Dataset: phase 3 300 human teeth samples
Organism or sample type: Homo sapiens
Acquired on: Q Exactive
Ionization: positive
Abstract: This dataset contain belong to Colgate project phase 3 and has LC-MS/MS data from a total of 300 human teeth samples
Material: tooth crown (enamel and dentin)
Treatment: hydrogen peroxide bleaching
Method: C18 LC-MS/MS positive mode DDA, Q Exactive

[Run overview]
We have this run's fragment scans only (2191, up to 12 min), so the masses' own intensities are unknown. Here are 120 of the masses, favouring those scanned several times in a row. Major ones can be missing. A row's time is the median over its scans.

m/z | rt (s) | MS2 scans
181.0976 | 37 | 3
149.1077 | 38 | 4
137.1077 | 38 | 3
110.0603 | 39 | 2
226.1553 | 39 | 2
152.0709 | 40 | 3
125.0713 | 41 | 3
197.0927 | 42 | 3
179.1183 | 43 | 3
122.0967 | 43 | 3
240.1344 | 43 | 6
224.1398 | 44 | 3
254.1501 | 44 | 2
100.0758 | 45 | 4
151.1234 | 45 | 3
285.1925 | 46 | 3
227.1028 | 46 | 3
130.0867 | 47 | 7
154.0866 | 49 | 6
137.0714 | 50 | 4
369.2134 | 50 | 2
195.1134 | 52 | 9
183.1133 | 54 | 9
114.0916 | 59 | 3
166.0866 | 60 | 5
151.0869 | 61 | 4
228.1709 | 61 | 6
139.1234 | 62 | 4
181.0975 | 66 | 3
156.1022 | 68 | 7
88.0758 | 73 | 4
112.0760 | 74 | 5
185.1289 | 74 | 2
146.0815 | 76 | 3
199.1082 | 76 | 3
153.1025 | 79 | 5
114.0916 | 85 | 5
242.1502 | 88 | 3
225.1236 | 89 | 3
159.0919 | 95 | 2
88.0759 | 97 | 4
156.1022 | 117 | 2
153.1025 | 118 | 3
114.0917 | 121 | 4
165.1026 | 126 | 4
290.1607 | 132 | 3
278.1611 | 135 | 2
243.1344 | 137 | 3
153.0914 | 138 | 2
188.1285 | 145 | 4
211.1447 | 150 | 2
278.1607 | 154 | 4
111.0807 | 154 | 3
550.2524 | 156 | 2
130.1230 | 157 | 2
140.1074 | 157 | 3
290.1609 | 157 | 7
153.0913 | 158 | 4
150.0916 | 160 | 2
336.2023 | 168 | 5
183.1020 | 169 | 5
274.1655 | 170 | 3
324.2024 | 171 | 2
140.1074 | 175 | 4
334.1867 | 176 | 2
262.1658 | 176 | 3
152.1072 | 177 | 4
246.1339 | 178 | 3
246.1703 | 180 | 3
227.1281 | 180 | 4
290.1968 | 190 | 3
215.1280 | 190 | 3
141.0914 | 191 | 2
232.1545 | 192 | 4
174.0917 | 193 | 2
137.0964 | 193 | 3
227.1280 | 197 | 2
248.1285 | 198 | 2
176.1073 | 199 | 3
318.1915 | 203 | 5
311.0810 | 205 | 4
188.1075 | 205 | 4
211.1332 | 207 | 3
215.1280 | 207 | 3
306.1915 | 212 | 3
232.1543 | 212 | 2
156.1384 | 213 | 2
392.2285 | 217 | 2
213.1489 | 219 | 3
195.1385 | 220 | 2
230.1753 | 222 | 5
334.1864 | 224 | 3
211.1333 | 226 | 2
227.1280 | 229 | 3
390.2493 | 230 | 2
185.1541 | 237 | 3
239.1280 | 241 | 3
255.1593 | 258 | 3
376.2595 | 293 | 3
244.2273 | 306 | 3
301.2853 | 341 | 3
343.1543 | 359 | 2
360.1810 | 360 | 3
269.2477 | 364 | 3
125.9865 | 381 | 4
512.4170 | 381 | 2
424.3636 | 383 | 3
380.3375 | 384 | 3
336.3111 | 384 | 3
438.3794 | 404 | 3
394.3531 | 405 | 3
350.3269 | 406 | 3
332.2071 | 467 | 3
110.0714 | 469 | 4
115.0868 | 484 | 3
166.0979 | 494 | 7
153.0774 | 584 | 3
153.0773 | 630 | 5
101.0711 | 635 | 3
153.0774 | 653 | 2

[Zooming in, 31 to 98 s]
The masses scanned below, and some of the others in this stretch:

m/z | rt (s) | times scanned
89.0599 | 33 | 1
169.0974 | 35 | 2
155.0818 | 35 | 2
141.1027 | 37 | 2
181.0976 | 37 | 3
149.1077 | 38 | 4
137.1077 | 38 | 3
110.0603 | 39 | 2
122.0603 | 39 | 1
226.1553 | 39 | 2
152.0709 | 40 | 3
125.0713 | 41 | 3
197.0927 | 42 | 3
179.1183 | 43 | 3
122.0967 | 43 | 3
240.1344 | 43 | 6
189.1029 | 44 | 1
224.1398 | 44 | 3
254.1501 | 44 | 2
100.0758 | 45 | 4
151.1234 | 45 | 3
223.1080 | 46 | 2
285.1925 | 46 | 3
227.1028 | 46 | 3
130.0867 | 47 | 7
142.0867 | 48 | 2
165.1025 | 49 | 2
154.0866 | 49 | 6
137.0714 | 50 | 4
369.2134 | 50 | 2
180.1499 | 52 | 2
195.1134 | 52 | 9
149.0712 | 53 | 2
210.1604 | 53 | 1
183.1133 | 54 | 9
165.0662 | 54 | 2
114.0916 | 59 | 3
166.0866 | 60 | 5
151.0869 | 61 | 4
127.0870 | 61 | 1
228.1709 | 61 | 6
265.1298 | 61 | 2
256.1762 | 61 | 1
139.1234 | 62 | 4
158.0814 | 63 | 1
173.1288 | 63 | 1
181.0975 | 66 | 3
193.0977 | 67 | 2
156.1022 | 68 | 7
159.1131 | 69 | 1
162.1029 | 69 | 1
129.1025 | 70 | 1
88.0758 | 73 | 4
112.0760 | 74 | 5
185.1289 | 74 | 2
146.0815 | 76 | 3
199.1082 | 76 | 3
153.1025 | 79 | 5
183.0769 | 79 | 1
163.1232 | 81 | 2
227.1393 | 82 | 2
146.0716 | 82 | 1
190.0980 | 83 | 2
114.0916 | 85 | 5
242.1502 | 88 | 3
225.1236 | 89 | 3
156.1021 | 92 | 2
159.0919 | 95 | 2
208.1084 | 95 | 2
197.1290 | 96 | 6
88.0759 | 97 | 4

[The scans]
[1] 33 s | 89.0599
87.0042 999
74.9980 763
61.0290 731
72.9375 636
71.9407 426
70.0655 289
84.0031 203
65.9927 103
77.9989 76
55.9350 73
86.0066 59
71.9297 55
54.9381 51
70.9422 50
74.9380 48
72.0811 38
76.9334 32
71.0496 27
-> Losses from the precursor: C2H4 to 61.0290. Fragments with one fitting formula: 61.0290 C2H5O2+. No formula scored well. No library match.

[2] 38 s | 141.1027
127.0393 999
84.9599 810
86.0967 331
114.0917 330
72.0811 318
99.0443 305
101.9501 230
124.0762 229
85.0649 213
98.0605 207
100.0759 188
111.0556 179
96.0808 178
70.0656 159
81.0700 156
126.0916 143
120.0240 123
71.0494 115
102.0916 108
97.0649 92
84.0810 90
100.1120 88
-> Tentative composition C7H13N2O+. Possibly formed in the source.
Fragment ions:
- 70.0656 = C4H8N+ (loss of C3H5NO)
- 71.0494 = C4H7O+ (loss of C3H6N2)
- 72.0811 = C4H10N+ (loss of C3H3NO)
- 81.0700 = C6H9+ (loss of CH4N2O)
- 84.0810 = C5H10N+ (loss of C2H3NO)
- 85.0649 = C5H9O+ (loss of C2H4N2)
- 86.0967 = C5H12N+ (loss of C2HNO)
- 96.0808 = C6H10N+ (loss of CH3NO)
- 97.0649 = C6H9O+ (loss of CH4N2)
- 98.0605 = C5H8NO+ (loss of C2H5N)
- 100.0759 = C5H10NO+ (loss of C2H3N)
- 102.0916 = C5H12NO+ (loss of C2HN)
- 111.0556 = C5H7N2O+ (loss of C2H6)
- 114.0917 = C6H12NO+ (loss of HCN)
- 124.0762 = C7H10NO+ (loss of NH3)

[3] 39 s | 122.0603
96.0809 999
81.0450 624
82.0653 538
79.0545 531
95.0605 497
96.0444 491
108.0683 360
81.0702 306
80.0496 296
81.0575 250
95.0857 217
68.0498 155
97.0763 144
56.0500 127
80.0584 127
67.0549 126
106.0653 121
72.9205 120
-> Tentative composition C7H8NO+. Much of the strong signal is not assigned to this ion.

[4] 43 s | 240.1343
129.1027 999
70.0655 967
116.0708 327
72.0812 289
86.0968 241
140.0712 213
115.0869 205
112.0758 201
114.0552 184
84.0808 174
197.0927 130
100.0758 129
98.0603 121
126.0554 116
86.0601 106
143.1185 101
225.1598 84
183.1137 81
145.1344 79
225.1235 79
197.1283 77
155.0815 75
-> Tentative composition C11H18N3O3+. This scan alone may not settle the call.
Fragment ions:
- 70.0655 = C4H8N+
- 72.0812 = C4H10N+
- 84.0808 = C5H10N+
- 86.0601 = C4H8NO+
- 86.0968 = C5H12N+
- 98.0603 = C5H8NO+
- 100.0758 = C5H10NO+
- 112.0758 = C6H10NO+
- 114.0552 = C5H8NO2+
- 115.0869 = C5H11N2O+
- 116.0708 = C5H10NO2+
- 126.0554 = C6H8NO2+
- 129.1027 = C6H13N2O+
- 140.0712 = C7H10NO2+
- 143.1185 = C7H15N2O+ (loss of C4H3NO2)
- 155.0815 = C7H11N2O2+ (loss of C4H7NO)
- 183.1137 = C9H15N2O2+ (loss of C2H3NO)
- 197.0927 = C9H13N2O3+ (loss of C2H5N)
- 197.1283 = C10H17N2O2+ (loss of HNCO)

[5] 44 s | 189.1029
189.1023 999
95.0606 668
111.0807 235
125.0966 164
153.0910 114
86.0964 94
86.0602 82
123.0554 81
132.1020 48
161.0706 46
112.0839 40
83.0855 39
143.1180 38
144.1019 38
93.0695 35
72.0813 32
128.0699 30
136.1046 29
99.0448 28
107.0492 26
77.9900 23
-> Tentative composition C11H13N2O+.
Fragment ions:
- 86.0602 = C4H8NO+
- 93.0695 = C7H9+ (loss of C4H4N2O)
- 95.0606 = C5H7N2+ (loss of C6H6O)
- 111.0807 = C7H11O+ (loss of C4H2N2)
- 123.0554 = C6H7N2O+ (loss of C5H6)
- 161.0706 = C9H9N2O+ (loss of C2H4)
- 189.1023 = precursor

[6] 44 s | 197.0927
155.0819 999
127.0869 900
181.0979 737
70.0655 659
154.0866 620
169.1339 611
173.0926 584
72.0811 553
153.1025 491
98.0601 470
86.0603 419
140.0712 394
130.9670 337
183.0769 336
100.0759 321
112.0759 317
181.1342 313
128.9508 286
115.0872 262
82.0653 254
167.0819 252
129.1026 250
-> Tentative composition C9H13N2O3+.
Fragment ions:
- 70.0655 = C4H8N+
- 72.0811 = C4H10N+
- 82.0653 = C5H8N+
- 86.0603 = C4H8NO+
- 98.0601 = C5H8NO+ (loss of C4H5NO2)
- 100.0759 = C5H10NO+ (loss of C4H3NO2)
- 112.0759 = C6H10NO+ (loss of C3H3NO2)
- 115.0872 = C5H11N2O+ (loss of C4H2O2)
- 127.0869 = C6H11N2O+ (loss of C3H2O2)
- 140.0712 = C7H10NO2+ (loss of C2H3NO)
- 153.1025 = C8H13N2O+ (loss of CO2)
- 154.0866 = C8H12NO2+ (loss of HNCO)
- 155.0819 = C7H11N2O2+ (loss of C2H2O)
- 167.0819 = C8H11N2O2+ (loss of CH2O)
- 183.0769 = C8H11N2O3+ (loss of CH2)

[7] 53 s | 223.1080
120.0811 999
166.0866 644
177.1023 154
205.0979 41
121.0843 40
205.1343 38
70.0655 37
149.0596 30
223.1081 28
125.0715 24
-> Neutral formula C11H14N2O3 ([M+H]+); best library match Glycyl-L-phenylalanine, SMILES NCC(=O)NC(Cc1ccccc1)C(=O)O.
Fragment ions:
- 120.0811 = C8H10N+ phenylalanine immonium
- 149.0596 = C9H9O2+ (*C(Cc1ccccc1)C(=O)O)
- 166.0866 = C9H12NO2+ (*NC(Cc1ccccc1)C(=O)O)
- 177.1023 = C10H13N2O+ (loss of CH2O2)
- 205.0979 = C11H13N2O2+ (loss of H2O)
- 223.1081 = precursor

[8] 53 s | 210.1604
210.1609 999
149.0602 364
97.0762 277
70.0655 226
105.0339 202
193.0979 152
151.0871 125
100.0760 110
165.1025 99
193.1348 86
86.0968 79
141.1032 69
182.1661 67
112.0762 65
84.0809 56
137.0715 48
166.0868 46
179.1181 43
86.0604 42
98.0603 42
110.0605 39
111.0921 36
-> Tentative composition C11H20N3O+. This scan alone may not settle the call.
Fragment ions:
- 70.0655 = C4H8N+
- 84.0809 = C5H10N+
- 86.0604 = C4H8NO+
- 86.0968 = C5H12N+
- 97.0762 = C5H9N2+
- 98.0603 = C5H8NO+
- 100.0760 = C5H10NO+
- 105.0339 = C7H5O+
- 110.0605 = C6H8NO+
- 111.0921 = C6H11N2+ (loss of C5H9NO)
- 112.0762 = C6H10NO+ (loss of C5H10N2)
- 137.0715 = C7H9N2O+ (loss of C4H11N)
- 141.1032 = C7H13N2O+ (loss of C4H7N)
- 151.0871 = C8H11N2O+ (loss of C3H9N)
- 165.1025 = C9H13N2O+ (loss of C2H7N)
- 179.1181 = C10H15N2O+ (loss of CH5N)
- 182.1661 = C10H20N3+ (loss of CO)
- 193.1348 = C11H17N2O+ (loss of NH3)
- 210.1609 = precursor

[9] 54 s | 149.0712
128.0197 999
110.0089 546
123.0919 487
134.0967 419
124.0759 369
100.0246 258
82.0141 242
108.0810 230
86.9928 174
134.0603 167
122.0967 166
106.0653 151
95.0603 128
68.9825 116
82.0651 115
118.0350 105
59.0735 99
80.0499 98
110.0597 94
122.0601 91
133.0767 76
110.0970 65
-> Ion formula C8H9N2O+; adduct and structure open. This scan alone may not settle the call. Much of the strong signal is not assigned to this ion.

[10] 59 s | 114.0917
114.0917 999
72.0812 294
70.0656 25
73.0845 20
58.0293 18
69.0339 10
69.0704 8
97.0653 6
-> Ion formula C6H12NO+; adduct and structure open.
Fragment ions:
- 58.0293 = C2H4NO+ (loss of C4H8)
- 70.0656 = C4H8N+ (loss of C2H4O)
- 72.0812 = C4H10N+ (loss of C2H2O)
- 114.0917 = precursor

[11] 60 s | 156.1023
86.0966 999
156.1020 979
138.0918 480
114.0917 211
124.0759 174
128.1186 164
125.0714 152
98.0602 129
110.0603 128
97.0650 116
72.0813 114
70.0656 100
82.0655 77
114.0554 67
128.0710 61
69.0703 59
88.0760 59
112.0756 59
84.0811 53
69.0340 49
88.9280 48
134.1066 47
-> Ion formula C8H14NO2+; adduct and structure open.
Fragment ions:
- 69.0340 = C4H5O+ (loss of C4H9NO)
- 69.0703 = C5H9+ (loss of C3H5NO2)
- 70.0656 = C4H8N+ (loss of C4H6O2)
- 72.0813 = C4H10N+ (loss of C4H4O2)
- 82.0655 = C5H8N+ (loss of C3H6O2)
- 84.0811 = C5H10N+ (loss of C3H4O2)
- 86.0966 = C5H12N+ (loss of C3H2O2)
- 88.0760 = C4H10NO+ (loss of C4H4O)
- 97.0650 = C6H9O+ (loss of C2H5NO)
- 98.0602 = C5H8NO+ (loss of C3H6O)
- 110.0603 = C6H8NO+ (loss of C2H6O)
- 112.0756 = C6H10NO+ (loss of C2H4O)
- 114.0554 = C5H8NO2+ (loss of C3H6)
- 114.0917 = C6H12NO+ (loss of C2H2O)
- 124.0759 = C7H10NO+ (loss of CH4O)
- 128.0710 = C6H10NO2+ (loss of C2H4)
- 138.0918 = C8H12NO+ (loss of H2O)
- 156.1020 = precursor

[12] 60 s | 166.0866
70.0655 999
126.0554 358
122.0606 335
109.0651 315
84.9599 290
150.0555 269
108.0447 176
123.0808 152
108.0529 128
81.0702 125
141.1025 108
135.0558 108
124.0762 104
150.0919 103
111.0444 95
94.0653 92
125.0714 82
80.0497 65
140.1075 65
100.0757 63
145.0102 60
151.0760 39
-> Ion formula C9H12NO2+; adduct and structure open.
Fragment ions:
- 70.0655 = C4H8N+ (loss of C5H4O2)
- 80.0497 = C5H6N+ (loss of C4H6O2)
- 81.0702 = C6H9+ (loss of C3H3NO2)
- 94.0653 = C6H8N+ (loss of C3H4O2)
- 100.0757 = C5H10NO+ (loss of C4H2O)
- 108.0447 = C6H6NO+ (loss of C3H6O)
- 109.0651 = C7H9O+ (loss of C2H3NO)
- 111.0444 = C6H7O2+ (loss of C3H5N)
- 122.0606 = C7H8NO+ (loss of C2H4O)
- 123.0808 = C8H11O+ (loss of HNCO)
- 124.0762 = C7H10NO+ (loss of C2H2O)
- 126.0554 = C6H8NO2+ (loss of C3H4)
- 150.0555 = C8H8NO2+ (loss of CH4)

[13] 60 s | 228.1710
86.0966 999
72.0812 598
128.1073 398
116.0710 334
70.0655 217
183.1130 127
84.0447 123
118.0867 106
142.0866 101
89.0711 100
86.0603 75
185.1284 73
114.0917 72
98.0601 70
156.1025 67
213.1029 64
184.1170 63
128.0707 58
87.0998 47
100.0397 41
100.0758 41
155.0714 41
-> Ion C11H22N3O2+, likely [M+H]+ of C11H21N3O2; structure open.
Fragment ions:
- 70.0655 = C4H8N+
- 72.0812 = C4H10N+
- 84.0447 = C4H6NO+
- 86.0603 = C4H8NO+
- 86.0966 = C5H12N+
- 89.0711 = C3H9N2O+
- 98.0601 = C5H8NO+
- 100.0397 = C4H6NO2+
- 100.0758 = C5H10NO+
- 114.0917 = C6H12NO+
- 116.0710 = C5H10NO2+
- 118.0867 = C5H12NO2+
- 128.0707 = C6H10NO2+
- 128.1073 = C7H14NO+
- 142.0866 = C7H12NO2+ (loss of C4H10N2)
- 156.1025 = C8H14NO2+ (loss of C3H8N2)
- 183.1130 = C9H15N2O2+ (loss of C2H7N)
- 185.1284 = C9H17N2O2+ (loss of C2H5N)

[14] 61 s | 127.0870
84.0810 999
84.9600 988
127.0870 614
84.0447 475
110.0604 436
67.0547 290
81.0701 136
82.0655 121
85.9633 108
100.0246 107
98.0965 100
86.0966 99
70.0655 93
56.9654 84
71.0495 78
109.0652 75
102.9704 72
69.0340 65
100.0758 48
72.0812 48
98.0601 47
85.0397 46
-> Ion C6H11N2O+, likely [M+H]+ of C6H10N2O; structure open.
Fragment ions:
- 67.0547 = C5H7+ (loss of CH4N2O)
- 69.0340 = C4H5O+ (loss of C2H6N2)
- 70.0655 = C4H8N+ (loss of C2H3NO)
- 71.0495 = C4H7O+ (loss of C2H4N2)
- 72.0812 = C4H10N+ (loss of C2HNO)
- 82.0655 = C5H8N+ (loss of CH3NO)
- 84.0447 = C4H6NO+ (loss of C2H5N)
- 84.0810 = C5H10N+ (loss of HNCO)
- 85.0397 = C3H5N2O+ (loss of C3H6)
- 98.0601 = C5H8NO+ (loss of CH3N)
- 100.0758 = C5H10NO+ (loss of HCN)
- 110.0604 = C6H8NO+ (loss of NH3)
- 127.0870 = precursor

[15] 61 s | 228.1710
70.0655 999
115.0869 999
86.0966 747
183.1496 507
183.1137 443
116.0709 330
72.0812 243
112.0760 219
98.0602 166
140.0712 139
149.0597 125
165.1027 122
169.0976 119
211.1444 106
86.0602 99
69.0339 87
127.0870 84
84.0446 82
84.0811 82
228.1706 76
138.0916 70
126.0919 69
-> Ion formula C11H22N3O2+; adduct and structure open.
Fragment ions:
- 69.0339 = C4H5O+
- 70.0655 = C4H8N+
- 72.0812 = C4H10N+
- 84.0446 = C4H6NO+
- 84.0811 = C5H10N+
- 86.0602 = C4H8NO+
- 86.0966 = C5H12N+
- 98.0602 = C5H8NO+
- 112.0760 = C6H10NO+
- 115.0869 = C5H11N2O+
- 116.0709 = C5H10NO2+
- 126.0919 = C7H12NO+
- 127.0870 = C6H11N2O+
- 138.0916 = C8H12NO+ (loss of C3H10N2O)
- 140.0712 = C7H10NO2+ (loss of C4H12N2)
- 165.1027 = C9H13N2O+
- 169.0976 = C8H13N2O2+ (loss of C3H9N)
- 183.1137 = C9H15N2O2+ (loss of C2H7N)
- 183.1496 = C10H19N2O+ (loss of CH3NO)
- 211.1444 = C11H19N2O2+ (loss of NH3)
- 228.1706 = precursor

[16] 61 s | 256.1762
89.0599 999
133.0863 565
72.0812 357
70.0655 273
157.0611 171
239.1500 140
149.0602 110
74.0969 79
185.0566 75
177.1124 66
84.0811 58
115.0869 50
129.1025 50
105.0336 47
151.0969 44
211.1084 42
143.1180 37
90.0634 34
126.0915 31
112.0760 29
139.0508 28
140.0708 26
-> Ion formula C10H26NO6+; adduct and structure open. Class: Organooxygen compounds.
Fragment ions:
- 89.0599 = C4H9O2+
- 105.0336 = C7H5O+
- 133.0863 = C6H13O3+
- 151.0969 = C6H15O4+
- 177.1124 = C8H17O4+
- 239.1500 = C10H23O6+ (loss of NH3)

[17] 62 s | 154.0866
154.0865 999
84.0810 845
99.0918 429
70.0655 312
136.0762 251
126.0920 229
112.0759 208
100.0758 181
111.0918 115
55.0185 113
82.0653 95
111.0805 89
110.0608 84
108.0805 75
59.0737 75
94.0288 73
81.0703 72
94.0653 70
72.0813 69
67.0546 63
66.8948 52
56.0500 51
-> Ion formula C8H12NO2+; adduct and structure open.
Fragment ions:
- 55.0185 = C3H3O+ (loss of C5H9NO)
- 56.0500 = C3H6N+ (loss of C5H6O2)
- 67.0546 = C5H7+ (loss of C3H5NO2)
- 70.0655 = C4H8N+ (loss of C4H4O2)
- 72.0813 = C4H10N+ (loss of C4H2O2)
- 81.0703 = C6H9+ (loss of C2H3NO2)
- 82.0653 = C5H8N+ (loss of C3H4O2)
- 84.0810 = C5H10N+ (loss of C3H2O2)
- 94.0288 = C5H4NO+ (loss of C3H8O)
- 94.0653 = C6H8N+ (loss of C2H4O2)
- 100.0758 = C5H10NO+ (loss of C3H2O)
- 108.0805 = C7H10N+ (loss of CH2O2)
- 110.0608 = C6H8NO+ (loss of C2H4O)
- 111.0805 = C7H11O+ (loss of HNCO)
- 112.0759 = C6H10NO+ (loss of C2H2O)
- 126.0920 = C7H12NO+ (loss of CO)
- 136.0762 = C8H10NO+ (loss of H2O)
- 154.0865 = precursor

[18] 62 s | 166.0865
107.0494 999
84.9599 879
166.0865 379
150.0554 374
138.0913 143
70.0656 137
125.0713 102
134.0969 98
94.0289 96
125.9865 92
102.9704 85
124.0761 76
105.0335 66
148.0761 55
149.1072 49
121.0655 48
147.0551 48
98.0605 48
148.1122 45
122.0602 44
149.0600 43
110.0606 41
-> Ion formula C9H12NO2+; adduct and structure open.
Fragment ions:
- 70.0656 = C4H8N+ (loss of C5H4O2)
- 94.0289 = C5H4NO+ (loss of C4H8O)
- 98.0605 = C5H8NO+ (loss of C4H4O)
- 105.0335 = C7H5O+ (loss of C2H7NO)
- 107.0494 = C7H7O+ (loss of C2H5NO)
- 110.0606 = C6H8NO+ (loss of C3H4O)
- 121.0655 = C8H9O+ (loss of CH3NO)
- 122.0602 = C7H8NO+ (loss of C2H4O)
- 124.0761 = C7H10NO+ (loss of C2H2O)
- 138.0913 = C8H12NO+ (loss of CO)
- 148.0761 = C9H10NO+ (loss of H2O)
- 149.0600 = C9H9O2+ (loss of NH3)
- 150.0554 = C8H8NO2+ (loss of CH4)
- 166.0865 = precursor

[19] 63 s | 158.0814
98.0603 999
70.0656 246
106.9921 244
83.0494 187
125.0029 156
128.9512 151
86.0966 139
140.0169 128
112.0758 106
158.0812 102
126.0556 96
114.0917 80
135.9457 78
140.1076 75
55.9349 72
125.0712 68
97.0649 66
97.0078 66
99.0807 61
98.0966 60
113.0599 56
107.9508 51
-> Ion formula C7H12NO3+; adduct and structure open.
Fragment ions:
- 70.0656 = C4H8N+ (loss of C3H4O3)
- 83.0494 = C5H7O+ (loss of C2H5NO2)
- 86.0966 = C5H12N+ (loss of C2O3)
- 97.0649 = C6H9O+ (loss of CH3NO2)
- 98.0603 = C5H8NO+ (loss of C2H4O2)
- 99.0807 = C6H11O+ (loss of CHNO2)
- 112.0758 = C6H10NO+ (loss of CH2O2)
- 113.0599 = C6H9O2+ (loss of CH3NO)
- 114.0917 = C6H12NO+ (loss of CO2)
- 126.0556 = C6H8NO2+ (loss of CH4O)
- 158.0812 = precursor

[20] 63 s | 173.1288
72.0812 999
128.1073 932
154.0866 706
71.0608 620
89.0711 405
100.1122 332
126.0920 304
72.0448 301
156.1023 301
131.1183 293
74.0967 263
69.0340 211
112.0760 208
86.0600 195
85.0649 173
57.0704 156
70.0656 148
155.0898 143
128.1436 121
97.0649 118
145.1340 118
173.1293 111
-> Ion formula C8H17N2O2+; adduct and structure open.
Fragment ions:
- 57.0704 = C4H9+
- 69.0340 = C4H5O+
- 70.0656 = C4H8N+
- 71.0608 = C3H7N2+
- 72.0448 = C3H6NO+
- 72.0812 = C4H10N+
- 74.0967 = C4H12N+ (loss of C4H5NO2)
- 85.0649 = C5H9O+ (loss of C3H8N2O)
- 86.0600 = C4H8NO+ (loss of C4H9NO)
- 89.0711 = C3H9N2O+ (loss of C5H8O)
- 97.0649 = C6H9O+ (loss of C2H8N2O)
- 100.1122 = C6H14N+ (loss of C2H3NO2)
- 112.0760 = C6H10NO+ (loss of C2H7NO)
- 126.0920 = C7H12NO+ (loss of CH5NO)
- 128.1073 = C7H14NO+ (loss of CH3NO)
- 131.1183 = C6H15N2O+ (loss of C2H2O)
- 145.1340 = C7H17N2O+ (loss of CO)
- 156.1023 = C8H14NO2+ (loss of NH3)
- 173.1293 = precursor

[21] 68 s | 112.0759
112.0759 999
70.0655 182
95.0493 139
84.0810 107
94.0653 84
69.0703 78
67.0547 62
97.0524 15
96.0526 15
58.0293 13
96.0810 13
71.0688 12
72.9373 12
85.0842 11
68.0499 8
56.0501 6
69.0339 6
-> Ion formula C6H10NO+; adduct and structure open.
Fragment ions:
- 58.0293 = C2H4NO+ (loss of C4H6)
- 67.0547 = C5H7+ (loss of CH3NO)
- 68.0499 = C4H6N+ (loss of C2H4O)
- 69.0703 = C5H9+ (loss of HNCO)
- 70.0655 = C4H8N+ (loss of C2H2O)
- 84.0810 = C5H10N+ (loss of CO)
- 94.0653 = C6H8N+ (loss of H2O)
- 95.0493 = C6H7O+ (loss of NH3)
- 112.0759 = precursor

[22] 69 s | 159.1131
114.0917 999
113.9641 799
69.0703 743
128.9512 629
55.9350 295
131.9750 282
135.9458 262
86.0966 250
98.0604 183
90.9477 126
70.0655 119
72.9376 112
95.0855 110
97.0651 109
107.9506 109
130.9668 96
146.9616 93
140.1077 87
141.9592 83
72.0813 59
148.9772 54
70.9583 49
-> Ion formula C7H15N2O2+; adduct and structure open.

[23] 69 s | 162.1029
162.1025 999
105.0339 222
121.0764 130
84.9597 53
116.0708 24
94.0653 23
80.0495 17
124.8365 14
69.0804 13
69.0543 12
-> Tentative composition C9H12N3+.

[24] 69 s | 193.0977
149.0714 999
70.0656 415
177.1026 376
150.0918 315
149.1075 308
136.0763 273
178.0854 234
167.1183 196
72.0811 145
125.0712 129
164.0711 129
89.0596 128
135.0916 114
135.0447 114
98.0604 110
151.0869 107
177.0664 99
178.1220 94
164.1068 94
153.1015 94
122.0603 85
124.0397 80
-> Ion formula C10H13N2O2+; adduct and structure open. Possibly formed in the source.
Fragment ions:
- 70.0656 = C4H8N+
- 72.0811 = C4H10N+
- 98.0604 = C5H8NO+ (loss of C5H5NO)
- 122.0603 = C7H8NO+ (loss of C3H5NO)
- 124.0397 = C6H6NO2+ (loss of C4H7N)
- 125.0712 = C6H9N2O+ (loss of C4H4O)
- 135.0447 = C8H7O2+ (loss of C2H6N2)
- 135.0916 = C8H11N2+ (loss of C2H2O2)
- 136.0763 = C8H10NO+ (loss of C2H3NO)
- 149.0714 = C8H9N2O+ (loss of C2H4O)
- 149.1075 = C9H13N2+ (loss of CO2)
- 150.0918 = C9H12NO+ (loss of HNCO)
- 151.0869 = C8H11N2O+ (loss of C2H2O)
- 164.0711 = C9H10NO2+ (loss of CH3N)
- 177.0664 = C9H9N2O2+ (loss of CH4)

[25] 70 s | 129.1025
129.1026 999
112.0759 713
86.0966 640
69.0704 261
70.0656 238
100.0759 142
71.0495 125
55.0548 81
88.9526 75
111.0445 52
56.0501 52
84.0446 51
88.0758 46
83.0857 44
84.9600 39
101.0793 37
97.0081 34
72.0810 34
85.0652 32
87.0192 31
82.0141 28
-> Ion formula C6H13N2O+; adduct and structure open.
Fragment ions:
- 55.0548 = C4H7+ (loss of C2H6N2O)
- 56.0501 = C3H6N+ (loss of C3H7NO)
- 69.0704 = C5H9+ (loss of CH4N2O)
- 70.0656 = C4H8N+ (loss of C2H5NO)
- 71.0495 = C4H7O+ (loss of C2H6N2)
- 72.0810 = C4H10N+ (loss of C2H3NO)
- 84.0446 = C4H6NO+ (loss of C2H7N)
- 85.0652 = C5H9O+ (loss of CH4N2)
- 86.0966 = C5H12N+ (loss of HNCO)
- 88.0758 = C4H10NO+ (loss of C2H3N)
- 100.0759 = C5H10NO+ (loss of CH3N)
- 112.0759 = C6H10NO+ (loss of NH3)
- 129.1026 = precursor

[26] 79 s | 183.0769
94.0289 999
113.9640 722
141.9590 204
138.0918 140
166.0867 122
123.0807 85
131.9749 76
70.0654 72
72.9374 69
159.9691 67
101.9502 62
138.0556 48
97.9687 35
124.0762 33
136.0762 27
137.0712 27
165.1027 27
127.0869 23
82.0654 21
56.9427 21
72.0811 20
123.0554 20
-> Ion C8H11N2O3+, likely [M+H]+ of C8H10N2O3; structure open. Much of the strong signal is not assigned to this ion.

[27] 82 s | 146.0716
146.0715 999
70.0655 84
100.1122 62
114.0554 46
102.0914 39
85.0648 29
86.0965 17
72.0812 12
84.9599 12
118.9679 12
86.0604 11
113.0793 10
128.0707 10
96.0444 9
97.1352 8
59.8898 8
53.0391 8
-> Fragments with one fitting formula: 86.0965 C5H12N+, 85.0648 C5H9O+, 72.0812 C4H10N+, 70.0655 C4H8N+, 53.0391 C4H5+. Possible markers: 86.0965 (leucine or isoleucine immonium), 70.0655 (proline immonium). No formula scored well. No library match.

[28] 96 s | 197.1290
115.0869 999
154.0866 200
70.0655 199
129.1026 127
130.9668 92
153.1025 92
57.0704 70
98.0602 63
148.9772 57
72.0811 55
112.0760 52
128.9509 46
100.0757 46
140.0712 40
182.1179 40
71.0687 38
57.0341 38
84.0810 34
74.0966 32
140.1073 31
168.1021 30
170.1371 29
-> Tentative composition C10H17N2O2+.
Fragment ions:
- 57.0704 = C4H9+
- 70.0655 = C4H8N+
- 72.0811 = C4H10N+
- 98.0602 = C5H8NO+ (loss of C5H9NO)
- 100.0757 = C5H10NO+ (loss of C5H7NO)
- 112.0760 = C6H10NO+ (loss of C4H7NO)
- 115.0869 = C5H11N2O+ (loss of C5H6O)
- 129.1026 = C6H13N2O+ (loss of C4H4O)
- 140.0712 = C7H10NO2+ (loss of C3H7N)
- 153.1025 = C8H13N2O+ (loss of C2H4O)
- 154.0866 = C8H12NO2+ (loss of C2H5N)

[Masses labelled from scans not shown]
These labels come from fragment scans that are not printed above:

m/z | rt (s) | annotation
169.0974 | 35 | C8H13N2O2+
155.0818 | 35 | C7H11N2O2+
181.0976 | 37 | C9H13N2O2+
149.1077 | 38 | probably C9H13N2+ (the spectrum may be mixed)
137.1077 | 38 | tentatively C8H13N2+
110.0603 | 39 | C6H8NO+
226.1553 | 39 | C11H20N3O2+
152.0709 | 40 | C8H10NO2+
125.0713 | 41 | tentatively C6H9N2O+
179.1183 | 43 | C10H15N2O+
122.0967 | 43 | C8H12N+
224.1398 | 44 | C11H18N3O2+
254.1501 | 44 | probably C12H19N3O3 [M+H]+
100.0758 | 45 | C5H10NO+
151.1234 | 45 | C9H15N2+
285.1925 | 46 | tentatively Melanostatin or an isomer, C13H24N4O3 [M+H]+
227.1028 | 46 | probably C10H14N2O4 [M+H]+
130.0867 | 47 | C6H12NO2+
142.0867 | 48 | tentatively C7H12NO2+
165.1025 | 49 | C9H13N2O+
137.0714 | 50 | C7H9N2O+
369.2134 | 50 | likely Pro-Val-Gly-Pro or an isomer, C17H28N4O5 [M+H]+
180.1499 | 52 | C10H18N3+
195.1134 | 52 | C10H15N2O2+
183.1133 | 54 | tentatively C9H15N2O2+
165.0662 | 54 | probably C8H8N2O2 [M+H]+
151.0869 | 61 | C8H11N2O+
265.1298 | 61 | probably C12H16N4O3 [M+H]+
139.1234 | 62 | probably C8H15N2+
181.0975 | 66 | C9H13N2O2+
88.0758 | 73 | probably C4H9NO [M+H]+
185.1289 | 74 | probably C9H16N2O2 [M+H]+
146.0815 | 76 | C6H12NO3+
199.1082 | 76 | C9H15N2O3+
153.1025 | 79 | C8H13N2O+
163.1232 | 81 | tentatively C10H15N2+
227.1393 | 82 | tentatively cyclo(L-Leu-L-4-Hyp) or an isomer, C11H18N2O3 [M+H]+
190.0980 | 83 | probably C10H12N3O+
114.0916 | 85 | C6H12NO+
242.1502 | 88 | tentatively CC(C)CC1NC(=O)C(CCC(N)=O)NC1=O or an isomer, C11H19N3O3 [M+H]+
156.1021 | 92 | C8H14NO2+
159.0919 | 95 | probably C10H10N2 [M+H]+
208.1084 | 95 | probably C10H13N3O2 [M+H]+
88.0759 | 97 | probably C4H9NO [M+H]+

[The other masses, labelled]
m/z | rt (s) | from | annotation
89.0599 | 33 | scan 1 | unknown
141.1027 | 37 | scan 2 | tentatively C7H13N2O+
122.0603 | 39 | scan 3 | tentatively C7H8NO+ (the spectrum may be mixed)
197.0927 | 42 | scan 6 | tentatively C9H13N2O3+
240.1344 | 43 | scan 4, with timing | probably [M+NH4]+ of the molecule that gives 223.1080 (putatively Glycyl-L-phenylalanine)
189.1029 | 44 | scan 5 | tentatively C11H13N2O+
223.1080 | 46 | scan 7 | putatively Glycyl-L-phenylalanine, C11H14N2O3 [M+H]+
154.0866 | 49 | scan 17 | C8H12NO2+
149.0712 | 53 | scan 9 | probably C8H9N2O+ (the spectrum may be mixed)
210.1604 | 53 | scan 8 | tentatively C11H20N3O+
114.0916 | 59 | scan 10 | C6H12NO+
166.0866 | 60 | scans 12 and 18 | C9H12NO2+
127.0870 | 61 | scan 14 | probably C6H10N2O [M+H]+
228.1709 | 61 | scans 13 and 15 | probably C11H21N3O2 [M+H]+
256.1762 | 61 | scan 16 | C10H26NO6+
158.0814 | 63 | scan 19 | C7H12NO3+
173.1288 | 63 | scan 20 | C8H17N2O2+
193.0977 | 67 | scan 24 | probably C10H13N2O2+
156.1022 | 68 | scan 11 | C8H14NO2+
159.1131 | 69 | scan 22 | probably C7H15N2O2+
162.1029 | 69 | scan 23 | tentatively C9H12N3+
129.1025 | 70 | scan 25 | C6H13N2O+
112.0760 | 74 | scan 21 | C6H10NO+
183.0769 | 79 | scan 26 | probably C8H10N2O3 [M+H]+ (the spectrum may be mixed)
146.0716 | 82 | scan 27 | unknown
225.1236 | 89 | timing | probably [M+H-NH3]+ of the molecule that gives 242.1502 (tentatively CC(C)CC1NC(=O)C(CCC(N)=O)NC1=O or an isomer)
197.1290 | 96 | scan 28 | tentatively C10H17N2O2+

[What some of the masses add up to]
- At 46 s, 2 masses probably come from one molecule, putatively Glycyl-L-phenylalanine (C11H14N2O3): 223.1080 [M+H]+ and 240.1344 [M+NH4]+.
- At 88 s, 2 masses probably come from one molecule, tentatively CC(C)CC1NC(=O)C(CCC(N)=O)NC1=O or an isomer (C11H19N3O3): 242.1502 [M+H]+ and 225.1236 [M+H-NH3]+.